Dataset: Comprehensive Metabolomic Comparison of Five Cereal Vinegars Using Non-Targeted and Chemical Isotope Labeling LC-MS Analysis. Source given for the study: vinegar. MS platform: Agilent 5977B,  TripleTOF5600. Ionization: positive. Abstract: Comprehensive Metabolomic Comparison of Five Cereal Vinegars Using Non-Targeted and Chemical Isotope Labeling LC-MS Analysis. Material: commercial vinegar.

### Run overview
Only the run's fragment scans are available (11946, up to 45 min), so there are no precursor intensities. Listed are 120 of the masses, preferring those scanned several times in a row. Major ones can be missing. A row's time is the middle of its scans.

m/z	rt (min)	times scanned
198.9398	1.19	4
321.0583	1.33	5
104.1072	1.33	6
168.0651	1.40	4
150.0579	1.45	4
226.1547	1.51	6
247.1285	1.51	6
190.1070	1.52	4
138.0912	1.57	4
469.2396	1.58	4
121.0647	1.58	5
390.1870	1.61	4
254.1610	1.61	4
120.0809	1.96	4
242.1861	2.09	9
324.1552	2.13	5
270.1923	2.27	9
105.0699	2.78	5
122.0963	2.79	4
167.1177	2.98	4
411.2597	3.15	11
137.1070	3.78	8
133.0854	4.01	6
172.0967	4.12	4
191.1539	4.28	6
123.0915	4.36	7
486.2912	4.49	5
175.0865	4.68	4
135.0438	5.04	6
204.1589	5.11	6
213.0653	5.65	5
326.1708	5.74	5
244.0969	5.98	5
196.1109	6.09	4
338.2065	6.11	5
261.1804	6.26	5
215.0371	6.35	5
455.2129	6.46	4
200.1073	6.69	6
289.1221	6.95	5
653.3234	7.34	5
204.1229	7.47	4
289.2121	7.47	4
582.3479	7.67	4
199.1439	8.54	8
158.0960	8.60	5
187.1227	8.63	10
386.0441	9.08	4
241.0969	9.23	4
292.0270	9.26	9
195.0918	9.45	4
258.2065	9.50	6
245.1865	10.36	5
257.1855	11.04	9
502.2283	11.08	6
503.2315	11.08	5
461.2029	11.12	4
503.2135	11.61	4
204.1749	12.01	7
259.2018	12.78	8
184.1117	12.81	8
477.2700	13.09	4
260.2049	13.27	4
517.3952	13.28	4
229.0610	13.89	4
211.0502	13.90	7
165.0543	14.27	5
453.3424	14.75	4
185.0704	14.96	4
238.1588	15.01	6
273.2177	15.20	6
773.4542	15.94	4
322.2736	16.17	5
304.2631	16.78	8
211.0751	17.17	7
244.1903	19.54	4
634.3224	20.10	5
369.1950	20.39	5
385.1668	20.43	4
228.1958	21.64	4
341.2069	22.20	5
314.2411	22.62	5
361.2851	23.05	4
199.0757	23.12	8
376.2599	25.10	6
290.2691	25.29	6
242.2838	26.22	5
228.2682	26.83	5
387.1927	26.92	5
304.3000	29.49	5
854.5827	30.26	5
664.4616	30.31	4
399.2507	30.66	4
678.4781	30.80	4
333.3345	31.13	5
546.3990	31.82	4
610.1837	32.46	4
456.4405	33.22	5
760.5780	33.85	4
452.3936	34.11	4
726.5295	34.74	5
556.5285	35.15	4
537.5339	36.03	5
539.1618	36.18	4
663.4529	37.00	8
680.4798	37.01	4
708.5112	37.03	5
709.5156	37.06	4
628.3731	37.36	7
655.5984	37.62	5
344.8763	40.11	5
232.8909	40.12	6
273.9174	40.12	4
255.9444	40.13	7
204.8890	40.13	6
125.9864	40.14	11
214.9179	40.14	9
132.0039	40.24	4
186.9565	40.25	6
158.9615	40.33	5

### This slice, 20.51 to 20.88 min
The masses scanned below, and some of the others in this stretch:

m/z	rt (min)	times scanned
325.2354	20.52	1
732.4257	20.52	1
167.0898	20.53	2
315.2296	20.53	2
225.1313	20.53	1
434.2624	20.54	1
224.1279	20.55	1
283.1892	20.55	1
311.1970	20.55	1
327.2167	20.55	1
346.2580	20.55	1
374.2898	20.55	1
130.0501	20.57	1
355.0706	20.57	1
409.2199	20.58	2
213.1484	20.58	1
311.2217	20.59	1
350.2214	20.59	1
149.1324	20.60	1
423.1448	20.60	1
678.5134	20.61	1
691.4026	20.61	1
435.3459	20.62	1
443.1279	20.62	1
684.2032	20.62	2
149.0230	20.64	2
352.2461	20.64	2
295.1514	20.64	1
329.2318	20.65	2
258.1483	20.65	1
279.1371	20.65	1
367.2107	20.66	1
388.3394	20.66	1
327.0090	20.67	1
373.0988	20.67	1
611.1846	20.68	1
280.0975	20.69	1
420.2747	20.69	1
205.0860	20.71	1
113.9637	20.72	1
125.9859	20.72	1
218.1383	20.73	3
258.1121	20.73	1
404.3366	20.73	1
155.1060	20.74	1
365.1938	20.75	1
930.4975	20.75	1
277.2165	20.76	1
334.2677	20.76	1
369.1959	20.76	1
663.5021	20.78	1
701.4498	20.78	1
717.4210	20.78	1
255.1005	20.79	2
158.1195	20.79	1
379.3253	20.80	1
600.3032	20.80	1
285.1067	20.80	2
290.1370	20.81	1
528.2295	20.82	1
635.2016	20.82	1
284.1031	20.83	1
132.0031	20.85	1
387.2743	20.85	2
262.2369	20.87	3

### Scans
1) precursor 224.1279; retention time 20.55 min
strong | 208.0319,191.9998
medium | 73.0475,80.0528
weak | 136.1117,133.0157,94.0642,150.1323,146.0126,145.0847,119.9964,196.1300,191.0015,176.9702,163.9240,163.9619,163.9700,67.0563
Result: Composition C12H18NO3+; not identified further. This scan alone may not settle the call. Some main peaks are unassigned, so the spectrum may be mixed.

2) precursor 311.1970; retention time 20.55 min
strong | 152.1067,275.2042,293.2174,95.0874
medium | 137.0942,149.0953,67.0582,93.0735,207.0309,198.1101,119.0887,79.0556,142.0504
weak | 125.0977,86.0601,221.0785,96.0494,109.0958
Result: Small ions: 142.0504 C6H8NO3+, 86.0601 C4H8NO+.

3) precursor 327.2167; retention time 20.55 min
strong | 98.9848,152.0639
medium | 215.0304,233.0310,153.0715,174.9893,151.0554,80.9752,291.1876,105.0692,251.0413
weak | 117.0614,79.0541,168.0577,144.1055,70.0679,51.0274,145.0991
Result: Ion formula probably C18H31O5+. The call may need more than this one scan. Some main peaks are unassigned, so the spectrum may be mixed.

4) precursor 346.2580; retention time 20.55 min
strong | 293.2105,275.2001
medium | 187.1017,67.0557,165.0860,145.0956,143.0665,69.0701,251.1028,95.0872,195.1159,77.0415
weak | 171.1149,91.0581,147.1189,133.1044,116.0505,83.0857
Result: Ion formula probably C18H36NO5+. Some main peaks are unassigned, so the spectrum may be mixed.

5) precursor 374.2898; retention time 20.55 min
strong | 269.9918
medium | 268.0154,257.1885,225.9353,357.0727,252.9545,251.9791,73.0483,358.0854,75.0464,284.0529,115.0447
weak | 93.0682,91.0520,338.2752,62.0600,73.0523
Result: Ion formula probably C20H40NO5+. Some main peaks are unassigned, so the spectrum may be mixed.

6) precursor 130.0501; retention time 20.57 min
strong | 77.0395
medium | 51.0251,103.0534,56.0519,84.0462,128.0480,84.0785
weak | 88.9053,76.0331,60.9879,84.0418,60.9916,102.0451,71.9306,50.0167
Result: Composition C5H8NO3+; not identified further. Some main peaks are unassigned, so the spectrum may be mixed.

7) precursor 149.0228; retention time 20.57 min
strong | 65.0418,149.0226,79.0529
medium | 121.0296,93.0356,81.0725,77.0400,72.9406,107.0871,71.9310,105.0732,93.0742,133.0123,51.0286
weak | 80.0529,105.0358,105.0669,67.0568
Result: Composition C8H5O3+; not identified further. Some main peaks are unassigned, so the spectrum may be mixed.

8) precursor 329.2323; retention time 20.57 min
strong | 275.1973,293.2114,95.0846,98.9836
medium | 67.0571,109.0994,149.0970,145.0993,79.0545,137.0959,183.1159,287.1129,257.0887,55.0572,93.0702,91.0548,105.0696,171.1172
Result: Ion C18H33O5+, likely [M+H]+ of C18H32O5; structure open.

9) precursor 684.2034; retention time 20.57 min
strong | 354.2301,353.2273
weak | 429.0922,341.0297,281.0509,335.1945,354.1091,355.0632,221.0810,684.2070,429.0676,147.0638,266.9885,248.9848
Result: Likely siloxane background ion. This scan alone may not settle the call.

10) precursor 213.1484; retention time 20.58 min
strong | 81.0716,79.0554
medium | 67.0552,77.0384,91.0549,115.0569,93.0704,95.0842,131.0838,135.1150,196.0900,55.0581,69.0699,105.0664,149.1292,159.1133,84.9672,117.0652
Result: Composition C12H21O3+; not identified further. This ion alone may not settle the call. Some main peaks are unassigned, so the spectrum may be mixed.

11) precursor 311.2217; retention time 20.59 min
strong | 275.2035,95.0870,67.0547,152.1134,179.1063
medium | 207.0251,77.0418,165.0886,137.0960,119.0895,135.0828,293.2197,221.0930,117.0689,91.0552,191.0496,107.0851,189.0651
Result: Small ions: 91.0552 C7H7+, 67.0547 C5H7+. Often a marker: 91.0552 (benzyl or tropylium); isomers are possible.

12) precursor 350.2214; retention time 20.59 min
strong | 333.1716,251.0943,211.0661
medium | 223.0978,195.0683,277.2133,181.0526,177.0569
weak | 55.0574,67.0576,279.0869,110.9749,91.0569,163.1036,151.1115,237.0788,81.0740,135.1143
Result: Unassigned.

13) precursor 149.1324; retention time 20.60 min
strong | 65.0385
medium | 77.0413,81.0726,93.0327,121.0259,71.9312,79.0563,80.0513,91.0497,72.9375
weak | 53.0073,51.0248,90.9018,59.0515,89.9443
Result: Ion formula probably C11H17+. Possibly formed in the source. Some main peaks are unassigned, so the spectrum may be mixed.

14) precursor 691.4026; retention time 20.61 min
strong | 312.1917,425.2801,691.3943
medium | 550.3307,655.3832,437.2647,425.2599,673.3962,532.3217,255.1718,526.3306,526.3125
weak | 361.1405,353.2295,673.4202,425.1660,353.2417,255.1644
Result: Neutral losses: H2O to 673.3962, 2 H2O to 655.3832.

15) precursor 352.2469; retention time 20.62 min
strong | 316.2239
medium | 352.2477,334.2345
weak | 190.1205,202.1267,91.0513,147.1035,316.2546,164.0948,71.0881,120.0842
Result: Ion formula probably C20H34NO4+.

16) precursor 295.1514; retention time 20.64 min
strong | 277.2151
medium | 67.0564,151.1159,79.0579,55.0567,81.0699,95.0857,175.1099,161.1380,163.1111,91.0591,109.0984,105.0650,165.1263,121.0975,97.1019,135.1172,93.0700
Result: Ion formula probably C14H24NaO5+.

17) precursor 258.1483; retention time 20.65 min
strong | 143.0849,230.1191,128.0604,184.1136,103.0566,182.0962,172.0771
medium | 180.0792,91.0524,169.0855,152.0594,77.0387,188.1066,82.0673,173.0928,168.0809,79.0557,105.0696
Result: Neutral losses: C2H4 to 230.1191. Small ions: 105.0696 C8H9+, 77.0387 C6H5+.

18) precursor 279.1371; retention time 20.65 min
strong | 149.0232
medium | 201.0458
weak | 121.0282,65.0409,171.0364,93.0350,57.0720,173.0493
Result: Ion formula probably C19H19O2+. The call may need more than this one scan. Some main peaks are unassigned, so the spectrum may be mixed.

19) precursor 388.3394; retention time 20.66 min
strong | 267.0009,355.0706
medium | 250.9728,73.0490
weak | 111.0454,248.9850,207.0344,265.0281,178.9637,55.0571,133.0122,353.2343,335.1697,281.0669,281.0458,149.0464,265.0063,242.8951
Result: Likely siloxane background ion.

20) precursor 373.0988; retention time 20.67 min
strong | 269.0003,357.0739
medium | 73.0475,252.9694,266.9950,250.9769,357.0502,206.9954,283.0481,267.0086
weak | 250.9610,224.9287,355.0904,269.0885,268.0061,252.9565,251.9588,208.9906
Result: Neutral losses: H2O to 355.0904.

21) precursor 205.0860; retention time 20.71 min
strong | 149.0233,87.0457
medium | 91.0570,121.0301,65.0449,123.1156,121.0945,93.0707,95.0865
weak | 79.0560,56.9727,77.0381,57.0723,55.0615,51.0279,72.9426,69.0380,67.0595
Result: Ion C12H13O3+, likely [M+H]+ of C12H12O3; structure open. Some main peaks are unassigned, so the spectrum may be mixed.

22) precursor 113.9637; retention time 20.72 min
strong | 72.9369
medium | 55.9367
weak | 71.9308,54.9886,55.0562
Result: Likely inorganic or metal-containing ion.

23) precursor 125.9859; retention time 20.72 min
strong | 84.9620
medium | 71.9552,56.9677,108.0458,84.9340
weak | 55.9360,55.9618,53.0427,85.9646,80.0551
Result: Likely inorganic or metal-containing ion.

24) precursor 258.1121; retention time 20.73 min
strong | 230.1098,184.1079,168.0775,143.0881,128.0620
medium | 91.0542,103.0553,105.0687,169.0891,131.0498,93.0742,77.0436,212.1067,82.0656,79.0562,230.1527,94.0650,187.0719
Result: Neutral losses: CH2O2 to 212.1067. Small ions: 103.0553 C8H7+, 94.0650 C6H8N+, 91.0542 C7H7+, 82.0656 C5H8N+. Often a marker: 91.0542 (benzyl or tropylium); isomers are possible.

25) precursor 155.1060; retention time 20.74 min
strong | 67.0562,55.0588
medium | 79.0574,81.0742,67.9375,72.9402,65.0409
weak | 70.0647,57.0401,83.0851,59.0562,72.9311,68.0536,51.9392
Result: Small ions: 83.0851 C6H11+.

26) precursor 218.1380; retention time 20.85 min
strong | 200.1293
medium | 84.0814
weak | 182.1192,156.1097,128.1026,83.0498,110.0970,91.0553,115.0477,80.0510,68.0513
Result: Composition C10H20NO4+; not identified further.
Assigned peaks:
  83.0498 = C5H7O+
  84.0814 = C5H10N+
  91.0553 = C7H7+
  110.0970 = C7H12N+
  182.1192 = C10H16NO2+ loss of 2 H2O
  200.1293 = C10H18NO3+ loss of H2O

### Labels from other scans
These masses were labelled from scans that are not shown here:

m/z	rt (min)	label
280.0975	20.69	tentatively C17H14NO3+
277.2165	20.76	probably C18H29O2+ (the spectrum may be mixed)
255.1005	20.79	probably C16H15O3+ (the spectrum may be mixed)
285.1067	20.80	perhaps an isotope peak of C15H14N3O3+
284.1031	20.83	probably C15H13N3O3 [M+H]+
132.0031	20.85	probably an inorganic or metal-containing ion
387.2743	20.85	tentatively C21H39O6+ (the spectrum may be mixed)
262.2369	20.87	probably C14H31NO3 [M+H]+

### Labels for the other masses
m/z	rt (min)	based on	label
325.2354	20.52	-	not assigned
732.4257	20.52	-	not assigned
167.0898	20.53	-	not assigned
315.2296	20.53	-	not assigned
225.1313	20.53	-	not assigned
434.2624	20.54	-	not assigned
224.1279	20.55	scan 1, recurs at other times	probably C12H18NO3+ (the spectrum may be mixed) (perhaps background, or a peak's tail)
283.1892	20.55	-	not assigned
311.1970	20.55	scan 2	not assigned
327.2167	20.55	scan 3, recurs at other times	tentatively C18H31O5+ (the spectrum may be mixed) (perhaps background, or a peak's tail)
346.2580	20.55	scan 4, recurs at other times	tentatively C18H36NO5+ (the spectrum may be mixed) (perhaps background, or a peak's tail)
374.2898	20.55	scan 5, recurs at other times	tentatively C20H40NO5+ (the spectrum may be mixed) (perhaps background, or a peak's tail)
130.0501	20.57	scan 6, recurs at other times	probably C5H8NO3+ (the spectrum may be mixed) (perhaps background, or a peak's tail)
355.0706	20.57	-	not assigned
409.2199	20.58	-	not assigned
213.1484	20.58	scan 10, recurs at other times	probably C12H21O3+ (the spectrum may be mixed) (perhaps background, or a peak's tail)
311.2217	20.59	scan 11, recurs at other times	not assigned (perhaps background, or a peak's tail)
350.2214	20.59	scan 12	not assigned
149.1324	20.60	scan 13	tentatively C11H17+ (the spectrum may be mixed)
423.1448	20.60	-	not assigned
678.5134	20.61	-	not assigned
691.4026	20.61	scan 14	not assigned
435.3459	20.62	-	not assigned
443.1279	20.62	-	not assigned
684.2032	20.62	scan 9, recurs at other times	probably a siloxane background ion (perhaps background, or a peak's tail)
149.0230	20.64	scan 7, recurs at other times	probably C8H5O3+ (the spectrum may be mixed) (perhaps background, or a peak's tail)
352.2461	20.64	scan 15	tentatively C20H34NO4+
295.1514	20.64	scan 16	tentatively C14H24NaO5+
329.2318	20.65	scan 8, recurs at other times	probably C18H32O5 [M+H]+ (perhaps background, or a peak's tail)
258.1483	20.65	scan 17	not assigned
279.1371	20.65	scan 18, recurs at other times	tentatively C19H19O2+ (the spectrum may be mixed) (perhaps background, or a peak's tail)
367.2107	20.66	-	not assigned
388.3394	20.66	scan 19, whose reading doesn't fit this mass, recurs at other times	not assigned (perhaps background, or a peak's tail)
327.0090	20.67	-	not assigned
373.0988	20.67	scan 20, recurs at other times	not assigned (perhaps background, or a peak's tail)
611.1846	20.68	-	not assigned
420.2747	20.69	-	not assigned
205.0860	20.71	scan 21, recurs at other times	probably C12H12O3 [M+H]+ (the spectrum may be mixed) (perhaps background, or a peak's tail)
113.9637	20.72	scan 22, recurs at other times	probably an inorganic or metal-containing ion (perhaps background, or a peak's tail)
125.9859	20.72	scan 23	probably an inorganic or metal-containing ion
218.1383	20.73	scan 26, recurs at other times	C10H20NO4+ (perhaps background, or a peak's tail)
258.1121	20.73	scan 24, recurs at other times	not assigned (perhaps background, or a peak's tail)
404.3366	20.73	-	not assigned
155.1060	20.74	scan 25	not assigned
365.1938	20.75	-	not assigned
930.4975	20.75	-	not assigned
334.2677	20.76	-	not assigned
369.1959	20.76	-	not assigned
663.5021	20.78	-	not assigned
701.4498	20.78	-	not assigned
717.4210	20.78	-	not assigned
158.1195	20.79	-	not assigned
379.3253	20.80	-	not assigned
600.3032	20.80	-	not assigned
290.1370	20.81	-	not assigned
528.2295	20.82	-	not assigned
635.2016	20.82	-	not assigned